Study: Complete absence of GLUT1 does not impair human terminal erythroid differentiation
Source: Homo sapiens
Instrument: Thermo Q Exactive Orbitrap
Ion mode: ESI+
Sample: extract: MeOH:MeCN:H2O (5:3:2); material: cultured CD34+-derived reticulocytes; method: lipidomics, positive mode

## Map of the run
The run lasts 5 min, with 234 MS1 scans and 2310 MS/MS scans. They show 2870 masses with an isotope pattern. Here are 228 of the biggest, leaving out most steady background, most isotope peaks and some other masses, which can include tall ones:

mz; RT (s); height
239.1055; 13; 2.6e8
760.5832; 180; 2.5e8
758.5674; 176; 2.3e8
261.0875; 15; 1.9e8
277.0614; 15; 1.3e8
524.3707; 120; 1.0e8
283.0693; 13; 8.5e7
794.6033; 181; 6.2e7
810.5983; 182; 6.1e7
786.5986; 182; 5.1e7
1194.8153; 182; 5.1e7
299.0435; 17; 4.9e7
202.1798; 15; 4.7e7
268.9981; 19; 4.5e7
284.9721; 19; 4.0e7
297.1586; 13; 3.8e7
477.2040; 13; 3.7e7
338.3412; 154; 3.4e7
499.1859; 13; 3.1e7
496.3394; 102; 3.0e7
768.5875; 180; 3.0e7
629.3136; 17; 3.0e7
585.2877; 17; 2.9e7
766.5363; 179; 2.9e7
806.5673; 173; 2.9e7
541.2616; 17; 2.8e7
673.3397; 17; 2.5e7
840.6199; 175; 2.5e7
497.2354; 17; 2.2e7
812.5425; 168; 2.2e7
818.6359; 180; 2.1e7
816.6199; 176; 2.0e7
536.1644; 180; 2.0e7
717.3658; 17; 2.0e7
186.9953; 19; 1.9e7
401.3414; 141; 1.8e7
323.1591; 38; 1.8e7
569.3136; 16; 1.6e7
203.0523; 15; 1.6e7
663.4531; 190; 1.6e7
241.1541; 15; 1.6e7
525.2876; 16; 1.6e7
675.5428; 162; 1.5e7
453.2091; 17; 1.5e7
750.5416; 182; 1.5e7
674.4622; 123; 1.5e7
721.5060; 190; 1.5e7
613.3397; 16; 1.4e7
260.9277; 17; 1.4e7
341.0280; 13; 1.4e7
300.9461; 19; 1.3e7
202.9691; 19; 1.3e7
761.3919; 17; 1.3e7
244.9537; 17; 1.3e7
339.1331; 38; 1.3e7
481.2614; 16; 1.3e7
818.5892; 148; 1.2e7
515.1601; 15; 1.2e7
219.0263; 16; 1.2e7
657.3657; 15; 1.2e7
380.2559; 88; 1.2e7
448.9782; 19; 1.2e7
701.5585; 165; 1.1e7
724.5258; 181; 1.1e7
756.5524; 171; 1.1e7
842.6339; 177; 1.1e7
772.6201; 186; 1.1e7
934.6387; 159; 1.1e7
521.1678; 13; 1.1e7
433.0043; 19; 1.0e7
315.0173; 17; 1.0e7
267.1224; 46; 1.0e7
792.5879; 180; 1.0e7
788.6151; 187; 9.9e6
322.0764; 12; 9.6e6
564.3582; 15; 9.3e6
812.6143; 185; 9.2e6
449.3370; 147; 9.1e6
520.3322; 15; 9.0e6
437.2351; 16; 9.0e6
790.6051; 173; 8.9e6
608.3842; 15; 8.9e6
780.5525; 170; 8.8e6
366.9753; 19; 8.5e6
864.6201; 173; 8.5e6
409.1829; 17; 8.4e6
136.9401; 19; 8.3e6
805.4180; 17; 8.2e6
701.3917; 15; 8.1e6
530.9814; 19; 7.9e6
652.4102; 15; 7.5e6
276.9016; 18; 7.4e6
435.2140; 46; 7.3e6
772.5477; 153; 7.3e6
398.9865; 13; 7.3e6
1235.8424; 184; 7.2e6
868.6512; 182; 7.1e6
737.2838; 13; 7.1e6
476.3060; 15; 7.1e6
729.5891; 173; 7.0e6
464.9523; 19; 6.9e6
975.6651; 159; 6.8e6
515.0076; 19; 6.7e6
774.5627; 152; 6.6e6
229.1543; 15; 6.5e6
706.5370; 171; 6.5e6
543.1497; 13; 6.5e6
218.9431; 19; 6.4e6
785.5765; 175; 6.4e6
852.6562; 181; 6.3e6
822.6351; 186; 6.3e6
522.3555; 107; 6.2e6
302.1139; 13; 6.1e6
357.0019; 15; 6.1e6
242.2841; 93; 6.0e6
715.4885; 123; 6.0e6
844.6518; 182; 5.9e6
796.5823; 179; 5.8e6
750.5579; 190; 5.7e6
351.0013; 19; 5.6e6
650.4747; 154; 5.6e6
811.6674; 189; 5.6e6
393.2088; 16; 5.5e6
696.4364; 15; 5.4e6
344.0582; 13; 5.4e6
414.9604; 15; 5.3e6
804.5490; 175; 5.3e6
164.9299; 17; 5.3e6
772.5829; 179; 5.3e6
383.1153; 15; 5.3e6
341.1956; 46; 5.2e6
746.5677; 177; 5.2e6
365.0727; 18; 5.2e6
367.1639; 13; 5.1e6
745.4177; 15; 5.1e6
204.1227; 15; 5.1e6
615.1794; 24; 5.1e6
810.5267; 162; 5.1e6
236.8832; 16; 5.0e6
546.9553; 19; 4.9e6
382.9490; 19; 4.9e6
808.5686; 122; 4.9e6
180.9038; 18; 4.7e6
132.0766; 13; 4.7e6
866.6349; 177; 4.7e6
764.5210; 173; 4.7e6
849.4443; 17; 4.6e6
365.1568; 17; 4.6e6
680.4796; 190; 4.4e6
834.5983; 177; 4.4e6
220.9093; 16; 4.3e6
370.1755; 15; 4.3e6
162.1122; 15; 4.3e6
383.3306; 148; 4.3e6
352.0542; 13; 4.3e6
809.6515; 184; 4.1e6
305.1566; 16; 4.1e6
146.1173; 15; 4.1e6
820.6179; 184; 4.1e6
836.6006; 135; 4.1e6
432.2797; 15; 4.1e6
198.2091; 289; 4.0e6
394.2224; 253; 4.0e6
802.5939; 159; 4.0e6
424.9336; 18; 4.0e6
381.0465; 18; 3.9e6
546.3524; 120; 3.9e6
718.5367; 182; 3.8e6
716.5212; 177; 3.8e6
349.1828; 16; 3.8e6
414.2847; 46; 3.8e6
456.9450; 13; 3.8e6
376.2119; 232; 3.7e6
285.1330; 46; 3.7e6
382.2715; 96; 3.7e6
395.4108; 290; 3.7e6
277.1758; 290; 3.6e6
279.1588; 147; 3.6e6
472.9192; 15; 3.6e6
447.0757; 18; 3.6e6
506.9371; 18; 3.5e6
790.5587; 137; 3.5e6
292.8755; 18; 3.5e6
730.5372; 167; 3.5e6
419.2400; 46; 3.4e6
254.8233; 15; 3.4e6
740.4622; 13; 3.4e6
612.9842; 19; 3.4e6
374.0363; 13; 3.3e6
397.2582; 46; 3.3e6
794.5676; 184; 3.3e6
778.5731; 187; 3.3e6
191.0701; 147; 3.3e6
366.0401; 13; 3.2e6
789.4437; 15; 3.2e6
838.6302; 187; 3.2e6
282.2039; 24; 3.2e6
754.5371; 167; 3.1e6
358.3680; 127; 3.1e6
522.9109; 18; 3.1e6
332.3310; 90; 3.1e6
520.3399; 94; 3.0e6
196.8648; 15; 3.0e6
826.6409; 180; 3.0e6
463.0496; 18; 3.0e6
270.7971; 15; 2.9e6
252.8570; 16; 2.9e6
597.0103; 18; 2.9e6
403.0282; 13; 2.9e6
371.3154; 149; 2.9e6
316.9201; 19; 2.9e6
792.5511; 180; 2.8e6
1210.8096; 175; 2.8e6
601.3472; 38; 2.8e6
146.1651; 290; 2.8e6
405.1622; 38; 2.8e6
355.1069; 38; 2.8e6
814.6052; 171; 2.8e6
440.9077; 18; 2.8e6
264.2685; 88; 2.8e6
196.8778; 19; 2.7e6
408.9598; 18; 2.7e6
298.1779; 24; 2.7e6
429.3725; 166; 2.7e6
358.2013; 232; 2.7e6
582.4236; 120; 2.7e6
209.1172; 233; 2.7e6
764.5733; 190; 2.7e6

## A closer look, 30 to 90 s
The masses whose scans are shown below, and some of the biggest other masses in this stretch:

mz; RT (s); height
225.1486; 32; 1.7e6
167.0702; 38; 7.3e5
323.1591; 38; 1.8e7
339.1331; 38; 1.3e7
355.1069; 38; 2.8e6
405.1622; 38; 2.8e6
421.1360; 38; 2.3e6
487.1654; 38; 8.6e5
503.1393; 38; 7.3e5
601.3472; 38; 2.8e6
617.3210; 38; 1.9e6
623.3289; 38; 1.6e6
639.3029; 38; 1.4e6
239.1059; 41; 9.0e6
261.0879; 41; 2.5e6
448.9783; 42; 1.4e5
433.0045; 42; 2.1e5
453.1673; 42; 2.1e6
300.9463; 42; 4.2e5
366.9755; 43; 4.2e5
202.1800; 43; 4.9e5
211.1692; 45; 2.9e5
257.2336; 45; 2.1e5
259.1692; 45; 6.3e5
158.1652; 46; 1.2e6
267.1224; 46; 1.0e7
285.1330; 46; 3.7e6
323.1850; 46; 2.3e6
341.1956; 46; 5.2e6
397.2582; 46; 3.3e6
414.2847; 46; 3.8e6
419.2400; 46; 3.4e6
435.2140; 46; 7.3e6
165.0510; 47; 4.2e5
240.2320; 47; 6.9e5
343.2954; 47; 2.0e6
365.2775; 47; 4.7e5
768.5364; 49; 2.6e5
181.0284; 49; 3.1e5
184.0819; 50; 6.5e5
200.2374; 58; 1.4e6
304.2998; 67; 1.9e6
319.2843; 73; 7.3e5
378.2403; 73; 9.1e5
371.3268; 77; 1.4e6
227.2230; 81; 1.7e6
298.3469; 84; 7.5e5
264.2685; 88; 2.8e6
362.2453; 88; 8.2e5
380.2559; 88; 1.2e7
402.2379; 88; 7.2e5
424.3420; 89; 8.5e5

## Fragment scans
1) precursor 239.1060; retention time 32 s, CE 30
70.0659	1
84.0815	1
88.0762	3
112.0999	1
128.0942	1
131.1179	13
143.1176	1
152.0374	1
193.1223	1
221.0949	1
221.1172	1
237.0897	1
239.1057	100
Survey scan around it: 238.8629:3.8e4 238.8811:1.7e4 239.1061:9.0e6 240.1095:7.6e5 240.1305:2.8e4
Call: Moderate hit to 4-(2-Hydroxyethyl)-1-piperazineethanesulfonic acid, O=S(=O)([O-])CCN1CC[NH+](CCO)CC1; C8H18N2O4S as [M+H]+. The formula is firmer than the structure. (Diazinanes).
Peaks: 70.0659 = C4H8N+; 84.0815 = C5H10N+; 88.0762 = C4H10NO+; 131.1179 = C6H15N2O+; 143.1176 = C7H15N2O+; 152.0374 = C4H10NO3S+; 239.1057 = C8H19N2O4S+ (precursor)

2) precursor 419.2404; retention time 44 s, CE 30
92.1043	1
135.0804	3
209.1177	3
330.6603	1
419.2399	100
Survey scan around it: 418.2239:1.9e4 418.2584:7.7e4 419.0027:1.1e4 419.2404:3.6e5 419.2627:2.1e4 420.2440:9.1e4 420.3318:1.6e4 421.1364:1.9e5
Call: Likely CC(C)(C)c1cc(CCC(=O)OCC(CO)(CO)CO)cc(C(C)(C)C)c1O (C22H36O6, [M+Na]+). Another ion of the same compound would help confirm this. (p = 0.74).
Peaks: 135.0804 = C9H11O+; 209.1177 = C12H17O3+; 419.2399 = C22H36NaO6+ (precursor)

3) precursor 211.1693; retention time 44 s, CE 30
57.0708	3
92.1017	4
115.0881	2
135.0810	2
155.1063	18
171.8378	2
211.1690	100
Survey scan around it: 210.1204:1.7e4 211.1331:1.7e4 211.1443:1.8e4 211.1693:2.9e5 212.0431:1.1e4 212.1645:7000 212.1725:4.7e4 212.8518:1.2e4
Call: Best ion formula, uncertain: C13H23O2+. (p = 0.51).
Peaks: 57.0708 = C4H9+; 155.1063 = C9H15O2+; 211.1690 = C13H23O2+ (precursor)

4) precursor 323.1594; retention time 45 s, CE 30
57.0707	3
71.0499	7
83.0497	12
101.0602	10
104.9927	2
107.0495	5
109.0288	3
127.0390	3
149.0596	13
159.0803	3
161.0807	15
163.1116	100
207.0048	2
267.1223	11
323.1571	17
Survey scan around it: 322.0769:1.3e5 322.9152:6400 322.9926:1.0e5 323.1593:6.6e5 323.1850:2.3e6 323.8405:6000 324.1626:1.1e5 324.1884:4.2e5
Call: No confident match or formula. The spectrum may be mixed.

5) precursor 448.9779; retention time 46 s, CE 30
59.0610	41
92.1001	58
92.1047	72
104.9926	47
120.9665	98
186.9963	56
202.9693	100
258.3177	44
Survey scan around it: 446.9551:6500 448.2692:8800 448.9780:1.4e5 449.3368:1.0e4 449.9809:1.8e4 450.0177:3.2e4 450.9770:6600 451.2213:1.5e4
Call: Likely inorganic or metal-containing ion. (p = 0.80)

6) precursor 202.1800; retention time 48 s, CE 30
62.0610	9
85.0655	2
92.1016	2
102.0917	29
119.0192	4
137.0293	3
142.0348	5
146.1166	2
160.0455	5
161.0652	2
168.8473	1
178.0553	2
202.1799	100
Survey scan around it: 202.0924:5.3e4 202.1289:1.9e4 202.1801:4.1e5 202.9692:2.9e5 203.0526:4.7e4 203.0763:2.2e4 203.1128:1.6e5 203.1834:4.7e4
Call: Likely 4-Hydroxy-1-(2-hydroxyethyl)-2,2,6,6-tetramethylpiperidine, CC1(C)CC(O)CC(C)(C)N1CCO (C11H23NO2, [M+H]+). A better scan would help confirm this. (p = 0.76).
Candidates for C11H23NO2 [M+H]+, with the chance of each: 0.76 4-Hydroxy-1-(2-hydroxyethyl)-2,2,6,6-tetramethylpiperidine, CC1(C)CC(O)CC(C)(C)N1CCO; 0.24 none of these
Peaks: 62.0610 = C2H8NO+; 85.0655 = C5H9O+; 102.0917 = C5H12NO+; 202.1799 = C11H24NO2+ (precursor)

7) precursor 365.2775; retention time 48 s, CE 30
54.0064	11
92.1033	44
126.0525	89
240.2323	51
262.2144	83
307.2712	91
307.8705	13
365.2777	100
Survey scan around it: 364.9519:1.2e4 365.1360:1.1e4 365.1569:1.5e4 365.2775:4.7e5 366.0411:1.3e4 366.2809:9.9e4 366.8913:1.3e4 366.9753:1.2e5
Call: Ion formula C19H38N2NaO3+; adduct and structure open. (p = 0.98). Likely class: Carboxylic acids and derivatives.
Peaks: 126.0525 = C4H9NNaO2+; 240.2323 = C15H30NO+; 262.2144 = C15H29NNaO+; 365.2777 = C19H38N2NaO3+ (precursor)

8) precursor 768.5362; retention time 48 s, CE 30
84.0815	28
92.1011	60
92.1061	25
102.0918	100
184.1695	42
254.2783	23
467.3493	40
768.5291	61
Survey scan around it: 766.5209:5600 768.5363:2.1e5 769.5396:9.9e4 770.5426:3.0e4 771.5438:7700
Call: No confident match or formula.

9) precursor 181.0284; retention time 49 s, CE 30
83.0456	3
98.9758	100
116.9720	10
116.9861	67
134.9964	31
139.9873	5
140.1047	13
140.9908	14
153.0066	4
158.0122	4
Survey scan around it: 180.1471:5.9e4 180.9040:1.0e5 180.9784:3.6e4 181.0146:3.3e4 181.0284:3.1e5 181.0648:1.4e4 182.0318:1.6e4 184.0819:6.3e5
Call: Probably not a sample metabolite as such: calcium adduct ion, CaC6H9N2O2+. (p = 0.89)

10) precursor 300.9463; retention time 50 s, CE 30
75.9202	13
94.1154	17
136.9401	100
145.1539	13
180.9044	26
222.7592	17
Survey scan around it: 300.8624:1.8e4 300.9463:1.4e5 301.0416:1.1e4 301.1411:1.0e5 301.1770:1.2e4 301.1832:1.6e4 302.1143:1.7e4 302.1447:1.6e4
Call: Likely inorganic or metal-containing ion. (p = 0.65) The spectrum may be mixed.

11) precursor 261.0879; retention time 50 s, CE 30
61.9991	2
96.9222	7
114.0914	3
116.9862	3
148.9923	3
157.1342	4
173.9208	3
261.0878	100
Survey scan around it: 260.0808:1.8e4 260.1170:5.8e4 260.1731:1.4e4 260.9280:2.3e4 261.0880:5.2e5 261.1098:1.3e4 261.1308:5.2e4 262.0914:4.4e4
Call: Ion formula C8H18N2NaO4S+; adduct and structure open. Another ion of the same compound would help confirm this.

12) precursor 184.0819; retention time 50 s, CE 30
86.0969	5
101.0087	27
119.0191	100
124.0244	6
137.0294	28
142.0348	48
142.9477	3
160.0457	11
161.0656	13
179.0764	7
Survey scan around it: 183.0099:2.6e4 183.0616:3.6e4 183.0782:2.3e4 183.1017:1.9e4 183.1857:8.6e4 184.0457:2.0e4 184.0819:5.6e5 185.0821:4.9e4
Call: Probably not a sample metabolite as such: magnesium adduct ion, MgC7H14NO3+. (p = 0.67)

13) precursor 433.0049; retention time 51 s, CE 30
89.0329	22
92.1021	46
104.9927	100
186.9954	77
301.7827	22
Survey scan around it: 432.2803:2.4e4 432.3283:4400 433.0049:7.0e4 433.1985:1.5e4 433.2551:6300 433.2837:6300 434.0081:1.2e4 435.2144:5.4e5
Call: Probably not a sample metabolite as such: salt cluster ion, C10H15O10Na6+. A better scan would help confirm this. (p = 0.85)

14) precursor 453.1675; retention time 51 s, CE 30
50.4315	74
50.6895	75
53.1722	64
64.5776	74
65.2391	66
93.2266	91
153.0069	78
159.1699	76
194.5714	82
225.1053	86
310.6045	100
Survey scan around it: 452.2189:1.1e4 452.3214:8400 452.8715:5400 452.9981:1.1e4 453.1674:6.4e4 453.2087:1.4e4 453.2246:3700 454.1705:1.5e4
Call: Best ion formula, uncertain: C24H30KO6+. Another ion of the same compound would help confirm this. Some main peaks are unassigned, so the spectrum may be mixed.

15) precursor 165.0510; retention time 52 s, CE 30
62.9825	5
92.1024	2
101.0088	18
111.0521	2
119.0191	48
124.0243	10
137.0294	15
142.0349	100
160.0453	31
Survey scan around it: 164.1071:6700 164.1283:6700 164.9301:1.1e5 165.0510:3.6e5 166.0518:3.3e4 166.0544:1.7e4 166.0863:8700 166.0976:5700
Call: Probably not a sample metabolite as such: magnesium adduct ion, MgC6H9N2O2+. (p = 0.94)

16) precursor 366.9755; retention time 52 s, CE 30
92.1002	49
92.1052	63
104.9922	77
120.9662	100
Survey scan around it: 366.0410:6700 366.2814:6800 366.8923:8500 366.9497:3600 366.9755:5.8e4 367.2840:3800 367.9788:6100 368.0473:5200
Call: Probably not a sample metabolite as such: salt cluster ion, C6H12O10PNa4+. A better scan would help confirm this. (p = 0.84)

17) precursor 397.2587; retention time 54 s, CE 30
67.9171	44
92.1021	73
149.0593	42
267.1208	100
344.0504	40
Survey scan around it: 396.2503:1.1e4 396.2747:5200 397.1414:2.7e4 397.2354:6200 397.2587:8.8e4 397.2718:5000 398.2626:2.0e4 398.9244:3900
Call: Comes out with scan 2, and the two masses fit one molecule, C22H36O6, as [M+Na]+ there and [M+H]+ here. So this ion is probably C22H37O6+.

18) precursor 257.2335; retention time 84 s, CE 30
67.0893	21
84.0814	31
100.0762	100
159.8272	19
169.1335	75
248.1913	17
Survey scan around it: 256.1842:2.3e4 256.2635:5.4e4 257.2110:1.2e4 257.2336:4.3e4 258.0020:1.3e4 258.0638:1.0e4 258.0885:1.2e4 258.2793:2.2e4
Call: Ion C13H29N4O+, likely [M+H]+ of C13H28N4O; structure open. (p = 0.71) The spectrum may be mixed.
Peaks: 84.0814 = C5H10N+; 100.0762 = C5H10NO+; 169.1335 = C9H17N2O+

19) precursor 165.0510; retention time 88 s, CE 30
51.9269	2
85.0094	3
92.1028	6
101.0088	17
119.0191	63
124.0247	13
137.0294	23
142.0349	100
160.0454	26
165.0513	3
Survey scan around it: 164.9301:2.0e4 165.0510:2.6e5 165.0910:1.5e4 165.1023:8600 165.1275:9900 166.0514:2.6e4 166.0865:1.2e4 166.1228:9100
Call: Probably not a sample metabolite as such: magnesium adduct ion, MgC6H9N2O2+. (p = 0.94)

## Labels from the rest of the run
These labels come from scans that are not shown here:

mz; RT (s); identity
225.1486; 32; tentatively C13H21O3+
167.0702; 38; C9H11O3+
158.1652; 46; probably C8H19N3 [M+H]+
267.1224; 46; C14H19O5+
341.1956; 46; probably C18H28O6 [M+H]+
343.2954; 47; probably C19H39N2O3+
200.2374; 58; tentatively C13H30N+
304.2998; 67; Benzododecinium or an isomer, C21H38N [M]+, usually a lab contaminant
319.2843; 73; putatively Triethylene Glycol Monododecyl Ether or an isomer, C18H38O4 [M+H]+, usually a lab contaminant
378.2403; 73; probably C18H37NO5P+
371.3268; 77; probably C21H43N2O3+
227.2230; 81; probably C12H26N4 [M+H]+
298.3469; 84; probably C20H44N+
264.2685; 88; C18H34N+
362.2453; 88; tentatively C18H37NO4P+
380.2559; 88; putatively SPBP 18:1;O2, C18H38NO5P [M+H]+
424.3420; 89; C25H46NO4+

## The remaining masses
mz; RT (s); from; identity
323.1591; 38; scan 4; unknown
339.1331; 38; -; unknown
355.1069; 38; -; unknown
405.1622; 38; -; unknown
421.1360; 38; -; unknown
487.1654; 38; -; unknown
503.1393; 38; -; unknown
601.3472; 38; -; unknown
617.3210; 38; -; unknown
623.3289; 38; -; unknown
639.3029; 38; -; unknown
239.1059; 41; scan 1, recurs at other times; tentatively 4-(2-Hydroxyethyl)-1-piperazineethanesulfonic acid or an isomer, C8H18N2O4S [M+H]+, usually a lab contaminant (perhaps background, or a peak's tail)
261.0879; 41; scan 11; probably C8H18N2NaO4S+
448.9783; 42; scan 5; probably an inorganic or metal-containing ion
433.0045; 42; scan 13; probably a salt cluster ion
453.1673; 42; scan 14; tentatively C24H30KO6+ (the spectrum may be mixed)
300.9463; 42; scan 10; probably an inorganic or metal-containing ion
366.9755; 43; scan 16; probably a salt cluster ion
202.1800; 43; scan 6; likely 4-Hydroxy-1-(2-hydroxyethyl)-2,2,6,6-tetramethylpiperidine, C11H23NO2 [M+H]+, usually a lab contaminant
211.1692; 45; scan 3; tentatively C13H23O2+
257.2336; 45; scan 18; probably C13H28N4O [M+H]+ (the spectrum may be mixed)
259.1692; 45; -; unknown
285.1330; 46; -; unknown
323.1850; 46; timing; probably [M+H-H2O]+ of the molecule that gives 341.1956 (C18H28O6)
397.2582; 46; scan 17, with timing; probably [M+H]+ of the molecule that gives 419.2400 (C22H36O6), usually a lab contaminant
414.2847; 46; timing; probably [M+NH4]+ of the molecule that gives 419.2400 (C22H36O6), usually a lab contaminant
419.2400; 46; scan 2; likely CC(C)(C)c1cc(CCC(=O)OCC(CO)(CO)CO)cc(C(C)(C)C)c1O, C22H36O6 [M+Na]+, usually a lab contaminant
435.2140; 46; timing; probably [M+K]+ of the molecule that gives 419.2400 (C22H36O6), usually a lab contaminant
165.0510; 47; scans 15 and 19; probably a magnesium adduct ion
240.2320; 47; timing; probably an in-source fragment of the molecule that gives 365.2775 (C19H38N2NaO3+)
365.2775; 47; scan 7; C19H38N2NaO3+
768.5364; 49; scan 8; unknown
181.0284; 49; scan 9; probably a calcium adduct ion
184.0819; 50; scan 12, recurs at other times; probably a magnesium adduct ion (perhaps background, or a peak's tail)
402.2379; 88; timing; probably [M+Na]+ of the molecule that gives 380.2559 (putatively SPBP 18:1;O2)

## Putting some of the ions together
- At 46 s, 4 masses probably come from one molecule, likely CC(C)(C)c1cc(CCC(=O)OCC(CO)(CO)CO)cc(C(C)(C)C)c1O (C22H36O6), usually a lab contaminant: 419.2400 [M+Na]+, 397.2582 [M+H]+, 414.2847 [M+NH4]+ and 435.2140 [M+K]+.
- At 46 s, 2 masses probably come from one molecule, C18H28O6: 341.1956 [M+H]+ and 323.1850 [M+H-H2O]+.
- At 88 s, 2 masses probably come from one molecule, putatively SPBP 18:1;O2 (C18H38NO5P): 380.2559 [M+H]+ and 402.2379 [M+Na]+.